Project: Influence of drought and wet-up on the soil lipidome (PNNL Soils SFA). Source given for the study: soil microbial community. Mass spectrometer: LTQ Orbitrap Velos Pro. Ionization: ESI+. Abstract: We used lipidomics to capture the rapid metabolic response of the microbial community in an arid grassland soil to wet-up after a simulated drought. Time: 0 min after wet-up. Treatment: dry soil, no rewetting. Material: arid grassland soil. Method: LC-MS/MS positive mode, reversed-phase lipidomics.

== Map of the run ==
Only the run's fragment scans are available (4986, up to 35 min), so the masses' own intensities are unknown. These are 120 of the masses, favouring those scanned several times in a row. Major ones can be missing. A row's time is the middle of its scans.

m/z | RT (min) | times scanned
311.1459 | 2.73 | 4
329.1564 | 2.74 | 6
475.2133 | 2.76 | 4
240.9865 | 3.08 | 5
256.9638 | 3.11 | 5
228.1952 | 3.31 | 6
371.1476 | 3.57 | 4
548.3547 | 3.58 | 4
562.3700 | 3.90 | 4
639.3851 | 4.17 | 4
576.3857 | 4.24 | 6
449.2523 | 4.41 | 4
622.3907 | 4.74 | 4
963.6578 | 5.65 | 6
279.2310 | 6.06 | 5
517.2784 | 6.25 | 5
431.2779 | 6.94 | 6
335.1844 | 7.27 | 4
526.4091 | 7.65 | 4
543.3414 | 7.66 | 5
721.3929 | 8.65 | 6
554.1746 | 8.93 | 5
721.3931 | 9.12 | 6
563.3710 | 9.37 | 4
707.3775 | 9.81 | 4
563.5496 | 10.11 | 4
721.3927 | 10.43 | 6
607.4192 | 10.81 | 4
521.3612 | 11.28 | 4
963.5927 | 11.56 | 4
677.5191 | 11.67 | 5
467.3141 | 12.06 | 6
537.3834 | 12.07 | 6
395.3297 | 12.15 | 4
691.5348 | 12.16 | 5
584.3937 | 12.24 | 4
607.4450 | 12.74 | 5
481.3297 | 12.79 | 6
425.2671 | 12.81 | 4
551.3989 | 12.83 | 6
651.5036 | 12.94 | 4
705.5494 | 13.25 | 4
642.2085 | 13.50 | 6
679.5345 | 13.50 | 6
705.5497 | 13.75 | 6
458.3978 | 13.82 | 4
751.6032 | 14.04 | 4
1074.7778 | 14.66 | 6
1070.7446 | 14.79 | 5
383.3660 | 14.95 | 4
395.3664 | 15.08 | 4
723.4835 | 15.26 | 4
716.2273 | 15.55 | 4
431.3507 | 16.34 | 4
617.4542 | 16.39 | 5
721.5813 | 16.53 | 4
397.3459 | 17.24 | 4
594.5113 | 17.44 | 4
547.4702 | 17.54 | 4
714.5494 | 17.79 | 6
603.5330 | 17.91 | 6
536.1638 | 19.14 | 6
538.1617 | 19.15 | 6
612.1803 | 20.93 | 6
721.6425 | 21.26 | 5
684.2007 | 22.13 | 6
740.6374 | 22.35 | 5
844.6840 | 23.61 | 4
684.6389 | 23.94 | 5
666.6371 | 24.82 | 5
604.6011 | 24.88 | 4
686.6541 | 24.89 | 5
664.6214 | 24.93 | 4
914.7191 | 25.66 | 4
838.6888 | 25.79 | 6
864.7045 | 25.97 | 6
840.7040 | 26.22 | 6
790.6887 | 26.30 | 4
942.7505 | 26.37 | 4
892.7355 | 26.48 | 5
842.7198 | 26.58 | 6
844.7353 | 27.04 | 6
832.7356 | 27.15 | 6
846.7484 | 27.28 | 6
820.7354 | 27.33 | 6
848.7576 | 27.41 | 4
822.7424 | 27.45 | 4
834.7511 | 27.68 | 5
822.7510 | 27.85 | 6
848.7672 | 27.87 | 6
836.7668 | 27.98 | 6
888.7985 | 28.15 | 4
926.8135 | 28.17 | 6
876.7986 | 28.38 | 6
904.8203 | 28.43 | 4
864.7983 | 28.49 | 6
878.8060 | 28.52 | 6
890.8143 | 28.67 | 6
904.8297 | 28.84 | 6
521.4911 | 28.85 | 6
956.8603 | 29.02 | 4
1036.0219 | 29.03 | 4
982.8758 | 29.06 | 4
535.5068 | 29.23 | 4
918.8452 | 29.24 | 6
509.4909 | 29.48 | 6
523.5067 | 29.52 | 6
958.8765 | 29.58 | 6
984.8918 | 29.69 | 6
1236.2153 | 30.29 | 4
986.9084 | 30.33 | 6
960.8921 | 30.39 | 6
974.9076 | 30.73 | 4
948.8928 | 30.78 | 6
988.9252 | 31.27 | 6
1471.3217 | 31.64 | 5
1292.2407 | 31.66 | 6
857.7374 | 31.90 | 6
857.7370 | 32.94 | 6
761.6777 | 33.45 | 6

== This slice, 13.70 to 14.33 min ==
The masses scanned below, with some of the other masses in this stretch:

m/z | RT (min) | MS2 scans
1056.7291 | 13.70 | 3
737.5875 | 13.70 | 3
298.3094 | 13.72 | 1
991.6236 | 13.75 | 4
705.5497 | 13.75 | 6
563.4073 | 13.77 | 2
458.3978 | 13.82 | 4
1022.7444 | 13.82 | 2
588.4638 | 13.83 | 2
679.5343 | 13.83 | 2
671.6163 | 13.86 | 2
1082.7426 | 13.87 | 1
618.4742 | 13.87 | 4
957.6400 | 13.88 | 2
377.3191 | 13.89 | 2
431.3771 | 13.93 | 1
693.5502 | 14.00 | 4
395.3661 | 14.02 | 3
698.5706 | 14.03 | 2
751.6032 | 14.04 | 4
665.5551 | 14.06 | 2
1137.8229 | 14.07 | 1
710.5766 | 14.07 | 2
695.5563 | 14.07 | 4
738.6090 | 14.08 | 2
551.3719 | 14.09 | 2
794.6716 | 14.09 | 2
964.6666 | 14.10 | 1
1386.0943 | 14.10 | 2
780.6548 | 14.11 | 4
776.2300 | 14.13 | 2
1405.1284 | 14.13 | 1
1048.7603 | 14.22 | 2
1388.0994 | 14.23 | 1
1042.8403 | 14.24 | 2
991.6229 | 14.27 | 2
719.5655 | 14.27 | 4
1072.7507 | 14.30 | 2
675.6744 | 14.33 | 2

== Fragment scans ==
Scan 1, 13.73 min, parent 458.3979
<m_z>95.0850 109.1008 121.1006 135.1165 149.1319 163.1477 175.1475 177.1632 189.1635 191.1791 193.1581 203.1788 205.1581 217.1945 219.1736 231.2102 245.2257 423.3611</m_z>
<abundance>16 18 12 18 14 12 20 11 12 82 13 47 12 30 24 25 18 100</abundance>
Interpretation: Likely formula C30H48O2 ([M+NH4]+, ion C30H52NO2+). Confidence 0.98. Likely class: Prenol lipids.
Assigned peaks: m/z 95.0850 C7H11+ | m/z 109.1008 C8H13+ | m/z 121.1006 C9H13+ | m/z 135.1165 C10H15+ | m/z 149.1319 C11H17+ | m/z 163.1477 C12H19+ | m/z 175.1475 C13H19+ | m/z 177.1632 C13H21+ | m/z 189.1635 C14H21+ | m/z 191.1791 C14H23+ | m/z 193.1581 C13H21O+ | m/z 203.1788 C15H23+ | m/z 205.1581 C14H21O+ | m/z 217.1945 C16H25+ | m/z 219.1736 C15H23O+ | m/z 231.2102 C17H27+ | m/z 245.2257 C18H29+ | m/z 423.3611 C30H47O+ loss of H2O + NH3

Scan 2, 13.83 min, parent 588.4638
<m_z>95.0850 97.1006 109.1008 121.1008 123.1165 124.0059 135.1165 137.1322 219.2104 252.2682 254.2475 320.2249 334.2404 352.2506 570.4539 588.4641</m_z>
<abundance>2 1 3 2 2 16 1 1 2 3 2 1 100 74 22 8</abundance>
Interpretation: Tentatively CCCCCCC=CCCCCCCCC(=O)NC(CS(=O)(=O)O)C(O)CCCCCCCCCCCCCC or a related isomer (C33H65NO5S, [M+H]+). Confidence 0.59. Likely class: Fatty Acyls.
Assigned peaks: m/z 124.0059 C2H6NO3S+ | m/z 334.2404 C17H36NO3S+ | m/z 352.2506 C17H38NO4S+ | m/z 570.4539 C33H64NO4S+ loss of H2O | m/z 588.4641 precursor

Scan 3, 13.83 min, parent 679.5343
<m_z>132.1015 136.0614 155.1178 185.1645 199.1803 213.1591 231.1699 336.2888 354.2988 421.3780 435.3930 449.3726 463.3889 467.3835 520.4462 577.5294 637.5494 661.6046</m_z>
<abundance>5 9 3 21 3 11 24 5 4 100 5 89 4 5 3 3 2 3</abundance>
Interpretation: Ranked ion formulas (unconfirmed): C36H76N2O7P+ 0.19. Small ions: 136.0614 C5H6N5+.

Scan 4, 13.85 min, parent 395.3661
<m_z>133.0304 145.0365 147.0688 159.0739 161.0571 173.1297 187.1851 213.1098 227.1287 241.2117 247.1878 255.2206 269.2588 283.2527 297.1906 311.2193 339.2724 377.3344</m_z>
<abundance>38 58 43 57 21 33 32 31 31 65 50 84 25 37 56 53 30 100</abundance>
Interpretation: Best ion formula, uncertain: C29H47+. This scan alone may not settle the call. Some main peaks are unassigned, so the spectrum may be mixed.

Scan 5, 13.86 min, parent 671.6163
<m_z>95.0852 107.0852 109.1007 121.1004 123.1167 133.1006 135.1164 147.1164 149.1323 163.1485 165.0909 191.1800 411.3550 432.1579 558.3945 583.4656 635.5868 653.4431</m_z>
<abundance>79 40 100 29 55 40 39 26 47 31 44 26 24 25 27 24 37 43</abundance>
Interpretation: Ranked ion formulas (unconfirmed): C41H83O6+ 0.32. Small ions: 165.0909 C10H13O2+, 149.1323 C11H17+, 147.1164 C11H15+, 135.1164 C10H15+, 133.1006 C10H13+, 123.1167 C9H15+, 121.1004 C9H13+, 109.1007 C8H13+, 107.0852 C8H11+, 95.0852 C7H11+.

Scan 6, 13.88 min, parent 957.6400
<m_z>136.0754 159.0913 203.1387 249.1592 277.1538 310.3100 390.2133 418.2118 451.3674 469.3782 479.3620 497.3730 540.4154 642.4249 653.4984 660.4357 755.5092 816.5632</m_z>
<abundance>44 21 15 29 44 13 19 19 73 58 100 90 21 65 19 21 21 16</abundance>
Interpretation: Small ions: 159.0913 C10H11N2+, 136.0754 C8H10NO+. Commonly read as 159.0913 (tryptophan immonium), 136.0754 (tyrosine immonium), though other structures fit.

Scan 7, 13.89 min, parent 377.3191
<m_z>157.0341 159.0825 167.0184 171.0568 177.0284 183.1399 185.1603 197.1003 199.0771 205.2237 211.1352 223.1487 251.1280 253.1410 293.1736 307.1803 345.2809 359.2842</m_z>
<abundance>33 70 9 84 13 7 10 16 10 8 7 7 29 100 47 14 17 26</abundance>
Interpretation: Best ion formula, uncertain: C28H41+. This scan alone may not settle the call. Some main peaks are unassigned, so the spectrum may be mixed.

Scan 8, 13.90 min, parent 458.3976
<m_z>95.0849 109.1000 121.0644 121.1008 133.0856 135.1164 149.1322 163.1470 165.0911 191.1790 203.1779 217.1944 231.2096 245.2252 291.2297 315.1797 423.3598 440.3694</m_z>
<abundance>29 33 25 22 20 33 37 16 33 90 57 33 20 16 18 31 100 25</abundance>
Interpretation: Likely formula C30H48O2 ([M+NH4]+, ion C30H52NO2+). Confidence 0.94. Likely class: Prenol lipids.
Assigned peaks: m/z 95.0849 C7H11+ | m/z 109.1000 C8H13+ | m/z 121.0644 C8H9O+ | m/z 121.1008 C9H13+ | m/z 135.1164 C10H15+ | m/z 149.1322 C11H17+ | m/z 163.1470 C12H19+ | m/z 165.0911 C10H13O2+ | m/z 191.1790 C14H23+ | m/z 203.1779 C15H23+ | m/z 217.1944 C16H25+ | m/z 231.2096 C17H27+ | m/z 245.2252 C18H29+ | m/z 291.2297 C19H31O2+ loss of C11H21N | m/z 423.3598 C30H47O+ loss of H2O + NH3

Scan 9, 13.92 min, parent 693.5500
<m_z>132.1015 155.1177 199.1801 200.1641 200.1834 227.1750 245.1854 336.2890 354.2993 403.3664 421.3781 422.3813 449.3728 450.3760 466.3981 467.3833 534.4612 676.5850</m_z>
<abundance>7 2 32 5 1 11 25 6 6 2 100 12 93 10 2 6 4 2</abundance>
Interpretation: Ranked ion formulas (unconfirmed): C39H73N4O6+ 0.08. Small ions: 132.1015 C6H14NO2+.

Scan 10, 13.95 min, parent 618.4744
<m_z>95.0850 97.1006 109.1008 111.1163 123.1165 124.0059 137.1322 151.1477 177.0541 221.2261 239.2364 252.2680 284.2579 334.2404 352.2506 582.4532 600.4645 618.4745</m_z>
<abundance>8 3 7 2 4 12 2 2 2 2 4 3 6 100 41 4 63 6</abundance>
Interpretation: Tentatively CCCCCCCCCCCC=CCCCCCCC(O)C(=O)NC(CS(=O)(=O)O)C(O)CCCCCCCCCC or a related isomer (C34H67NO6S, [M+H]+). Confidence 0.52. Likely class: Fatty Acyls.
Assigned peaks: m/z 95.0850 C7H11+ | m/z 109.1008 C8H13+ | m/z 123.1165 C9H15+ | m/z 124.0059 C2H6NO3S+ | m/z 284.2579 C17H34NO2+ | m/z 334.2404 C17H36NO3S+ | m/z 352.2506 C17H38NO4S+ | m/z 600.4645 C34H66NO5S+ loss of H2O | m/z 618.4745 precursor

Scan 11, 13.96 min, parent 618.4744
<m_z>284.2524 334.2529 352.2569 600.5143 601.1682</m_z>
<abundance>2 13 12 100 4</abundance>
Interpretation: The ion is C34H68NO6S+. This scan alone may not settle the call. Some main peaks are unassigned, so the spectrum may be mixed.

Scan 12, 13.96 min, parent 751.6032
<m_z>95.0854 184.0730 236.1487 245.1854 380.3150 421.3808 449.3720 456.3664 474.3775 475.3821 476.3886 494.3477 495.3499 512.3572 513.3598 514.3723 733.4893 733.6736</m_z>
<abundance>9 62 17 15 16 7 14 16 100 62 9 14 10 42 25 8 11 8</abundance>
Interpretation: Small ions: 95.0854 C7H11+.

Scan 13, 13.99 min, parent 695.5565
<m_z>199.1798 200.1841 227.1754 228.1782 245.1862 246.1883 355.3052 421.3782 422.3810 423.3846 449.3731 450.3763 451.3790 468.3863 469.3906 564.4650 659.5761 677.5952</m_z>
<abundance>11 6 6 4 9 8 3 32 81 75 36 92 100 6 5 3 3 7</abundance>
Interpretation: Reads as inorganic or metal-containing ion. This scan alone may not settle the call. Confidence 0.77.

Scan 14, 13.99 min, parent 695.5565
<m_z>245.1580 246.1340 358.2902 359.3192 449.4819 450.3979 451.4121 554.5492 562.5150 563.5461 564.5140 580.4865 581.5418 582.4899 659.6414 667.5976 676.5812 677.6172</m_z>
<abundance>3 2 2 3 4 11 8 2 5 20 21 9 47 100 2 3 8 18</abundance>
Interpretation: Reads as inorganic or metal-containing ion. This scan alone may not settle the call. Confidence 0.78.

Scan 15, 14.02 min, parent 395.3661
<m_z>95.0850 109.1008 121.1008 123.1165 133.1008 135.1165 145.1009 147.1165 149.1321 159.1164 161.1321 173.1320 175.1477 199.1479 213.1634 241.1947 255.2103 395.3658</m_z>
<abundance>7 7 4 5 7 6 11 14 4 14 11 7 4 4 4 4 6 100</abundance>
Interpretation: Best ion formula, uncertain: C29H47+. Confidence 0.88. Likely class: Steroids and steroid derivatives.
Assigned peaks: m/z 95.0850 C7H11+ | m/z 109.1008 C8H13+ | m/z 121.1008 C9H13+ | m/z 123.1165 C9H15+ | m/z 133.1008 C10H13+ | m/z 135.1165 C10H15+ | m/z 145.1009 C11H13+ | m/z 147.1165 C11H15+ | m/z 149.1321 C11H17+ | m/z 159.1164 C12H15+ | m/z 161.1321 C12H17+ | m/z 173.1320 C13H17+ | m/z 175.1477 C13H19+ | m/z 199.1479 C15H19+ loss of C14H28 | m/z 213.1634 C16H21+ loss of C13H26 | m/z 241.1947 C18H25+ loss of C11H22 | m/z 255.2103 C19H27+ loss of C10H20 | m/z 395.3658 precursor
Possible structures (probability): Ikshusterol, CCC(CCC(C)C1CCC2C3C(O)C=C4CC(O)CCC4(C)C3CCC12C)C(C)C as [M+H-2H2O]+, p=19% | Stigmast-4-ene-3,6-diol, CCC(CCC(C)C1CCC2C3CC(O)C4=CC(O)CCC4(C)C3CCC12C)C(C)C as [M+H-2H2O]+, p=4% | CCC(CCC(C)C1CCC2C3C=CC4=CC=CCC4(C)C3CCC12C)C(C)C as [M+H]+, p=4% | not listed, p=73%

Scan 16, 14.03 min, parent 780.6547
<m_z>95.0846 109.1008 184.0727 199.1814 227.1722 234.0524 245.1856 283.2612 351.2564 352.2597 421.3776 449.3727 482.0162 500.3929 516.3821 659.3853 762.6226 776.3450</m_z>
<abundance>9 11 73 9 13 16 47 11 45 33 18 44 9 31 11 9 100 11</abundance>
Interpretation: Small ions: 109.1008 C8H13+, 95.0846 C7H11+.

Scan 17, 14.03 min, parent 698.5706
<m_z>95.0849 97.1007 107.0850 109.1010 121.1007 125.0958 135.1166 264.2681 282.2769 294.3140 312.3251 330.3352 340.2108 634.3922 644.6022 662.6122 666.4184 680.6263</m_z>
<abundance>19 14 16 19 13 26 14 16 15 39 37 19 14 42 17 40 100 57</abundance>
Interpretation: Small ions: 135.1166 C10H15+, 125.0958 C8H13O+, 121.1007 C9H13+, 109.1010 C8H13+, 107.0850 C8H11+, 97.1007 C7H13+, 95.0849 C7H11+.

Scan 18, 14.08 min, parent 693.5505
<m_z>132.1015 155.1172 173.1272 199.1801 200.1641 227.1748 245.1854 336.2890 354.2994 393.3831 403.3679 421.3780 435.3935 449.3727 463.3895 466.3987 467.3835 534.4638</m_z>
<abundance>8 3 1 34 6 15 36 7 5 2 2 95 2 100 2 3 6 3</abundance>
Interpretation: Ranked ion formulas (unconfirmed): C37H78N2O7P+ 0.17. Small ions: 132.1015 C6H14NO2+.

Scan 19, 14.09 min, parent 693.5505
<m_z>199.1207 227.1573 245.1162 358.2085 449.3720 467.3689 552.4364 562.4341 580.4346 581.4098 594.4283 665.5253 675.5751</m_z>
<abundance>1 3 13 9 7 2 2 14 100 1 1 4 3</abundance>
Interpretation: Ranked ion formulas (unconfirmed): C37H78N2O7P+ 0.41.

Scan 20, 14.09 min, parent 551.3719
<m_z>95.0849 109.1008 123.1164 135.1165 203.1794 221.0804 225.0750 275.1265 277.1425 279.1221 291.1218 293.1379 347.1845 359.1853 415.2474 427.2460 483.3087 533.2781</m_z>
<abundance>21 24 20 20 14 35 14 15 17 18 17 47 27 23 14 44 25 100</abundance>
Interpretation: Best ion formula, uncertain: C35H51O5+. Confidence 0.72. Likely class: Prenol lipids.
Assigned peaks: m/z 95.0849 C7H11+ | m/z 109.1008 C8H13+ | m/z 123.1164 C9H15+ | m/z 135.1165 C10H15+ | m/z 203.1794 C15H23+ | m/z 221.0804 C12H13O4+ | m/z 225.0750 C11H13O5+ | m/z 275.1265 C16H19O4+ | m/z 277.1425 C16H21O4+ | m/z 279.1221 C15H19O5+ | m/z 291.1218 C16H19O5+ | m/z 293.1379 C16H21O5+ | m/z 347.1845 C20H27O5+ | m/z 359.1853 C21H27O5+ loss of C14H24 | m/z 415.2474 C25H35O5+ loss of C10H16 | m/z 427.2460 C26H35O5+ loss of C9H16 | m/z 483.3087 C30H43O5+ loss of C5H8
Possible structures for C35H50O5 [M+H]+ (probability): CC(C)=CCCC1(C)C(CC=C(C)C)CC2(CC=C(C)C)C(=O)C1(C(=O)C(C)C)C(=O)C1=C2OC(C)(C)C2OC12 (in silico), p=6% | CC(C)=CCCC(C)=CCC12CC3C(C4OC4(C)C)C(CC=C(C)C)(C1=O)C(=O)C(C(=O)C(C)C)(C2=O)C3(C)C, p=4% | not listed, p=90%

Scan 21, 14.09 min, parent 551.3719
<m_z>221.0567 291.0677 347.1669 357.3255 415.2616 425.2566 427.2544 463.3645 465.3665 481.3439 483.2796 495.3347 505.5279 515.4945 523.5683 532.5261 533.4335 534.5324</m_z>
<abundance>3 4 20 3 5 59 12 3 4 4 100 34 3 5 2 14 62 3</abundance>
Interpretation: Best ion formula, uncertain: C35H51O5+. This scan alone may not settle the call. Some main peaks are unassigned, so the spectrum may be mixed.

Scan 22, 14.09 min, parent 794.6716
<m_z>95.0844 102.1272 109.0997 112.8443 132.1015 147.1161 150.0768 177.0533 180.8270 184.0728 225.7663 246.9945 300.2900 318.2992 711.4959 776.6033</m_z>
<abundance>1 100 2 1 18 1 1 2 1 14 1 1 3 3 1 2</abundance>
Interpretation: Small ions: 132.1015 C6H14NO2+, 102.1272 C6H16N+.

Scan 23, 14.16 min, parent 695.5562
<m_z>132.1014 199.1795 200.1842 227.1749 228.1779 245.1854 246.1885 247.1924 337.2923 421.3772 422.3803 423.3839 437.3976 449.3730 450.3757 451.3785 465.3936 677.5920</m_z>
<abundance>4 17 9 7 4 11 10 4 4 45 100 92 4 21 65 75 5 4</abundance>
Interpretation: Reads as inorganic or metal-containing ion. This scan alone may not settle the call. Confidence 0.78.

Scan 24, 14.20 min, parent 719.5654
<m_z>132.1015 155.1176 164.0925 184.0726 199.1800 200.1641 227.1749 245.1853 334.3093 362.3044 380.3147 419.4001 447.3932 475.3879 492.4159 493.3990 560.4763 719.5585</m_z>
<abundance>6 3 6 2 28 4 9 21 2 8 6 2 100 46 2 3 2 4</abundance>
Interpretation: Ranked ion formulas (unconfirmed): C39H80N2O7P+ 0.22. Small ions: 164.0925 C7H10N5+, 132.1015 C6H14NO2+.

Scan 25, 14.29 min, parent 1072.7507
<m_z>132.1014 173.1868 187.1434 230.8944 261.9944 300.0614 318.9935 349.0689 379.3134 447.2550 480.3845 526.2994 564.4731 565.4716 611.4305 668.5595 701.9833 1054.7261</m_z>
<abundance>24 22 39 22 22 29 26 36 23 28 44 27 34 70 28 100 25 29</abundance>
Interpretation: Small ions: 132.1014 C6H14NO2+.

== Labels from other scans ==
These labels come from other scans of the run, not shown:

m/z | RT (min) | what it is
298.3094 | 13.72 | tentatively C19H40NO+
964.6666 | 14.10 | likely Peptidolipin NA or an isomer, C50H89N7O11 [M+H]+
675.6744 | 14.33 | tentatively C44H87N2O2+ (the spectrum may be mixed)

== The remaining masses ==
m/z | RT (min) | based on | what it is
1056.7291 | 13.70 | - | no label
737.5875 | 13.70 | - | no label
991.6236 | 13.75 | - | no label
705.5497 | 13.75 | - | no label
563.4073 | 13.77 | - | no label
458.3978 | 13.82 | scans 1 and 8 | probably C30H48O2 [M+NH4]+
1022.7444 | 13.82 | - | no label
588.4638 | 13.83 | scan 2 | tentatively CCCCCCC=CCCCCCCCC(=O)NC(CS(=O)(=O)O)C(O)CCCCCCCCCCCCCC or an isomer, C33H65NO5S [M+H]+
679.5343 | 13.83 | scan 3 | no label
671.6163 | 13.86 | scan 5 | no label
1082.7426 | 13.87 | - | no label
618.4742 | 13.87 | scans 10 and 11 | tentatively CCCCCCCCCCCC=CCCCCCCC(O)C(=O)NC(CS(=O)(=O)O)C(O)CCCCCCCCCC or an isomer, C34H67NO6S [M+H]+
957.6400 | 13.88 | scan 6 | no label
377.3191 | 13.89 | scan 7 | tentatively C28H41+ (the spectrum may be mixed)
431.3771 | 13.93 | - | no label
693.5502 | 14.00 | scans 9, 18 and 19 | no label
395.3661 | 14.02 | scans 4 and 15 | tentatively C29H47+ (the spectrum may be mixed)
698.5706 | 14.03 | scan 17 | no label
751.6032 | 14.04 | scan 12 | no label
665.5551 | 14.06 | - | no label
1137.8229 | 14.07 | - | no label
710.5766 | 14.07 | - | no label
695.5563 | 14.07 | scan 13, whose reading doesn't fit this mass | no label
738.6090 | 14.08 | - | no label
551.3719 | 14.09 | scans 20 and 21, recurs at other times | tentatively C35H51O5+ (perhaps background, or a peak's tail)
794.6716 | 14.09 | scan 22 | no label
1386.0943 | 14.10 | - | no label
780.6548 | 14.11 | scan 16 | no label
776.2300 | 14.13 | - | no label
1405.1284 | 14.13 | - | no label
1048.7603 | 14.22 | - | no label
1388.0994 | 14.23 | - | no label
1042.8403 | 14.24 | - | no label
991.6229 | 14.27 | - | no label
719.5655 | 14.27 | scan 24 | no label
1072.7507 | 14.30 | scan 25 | no label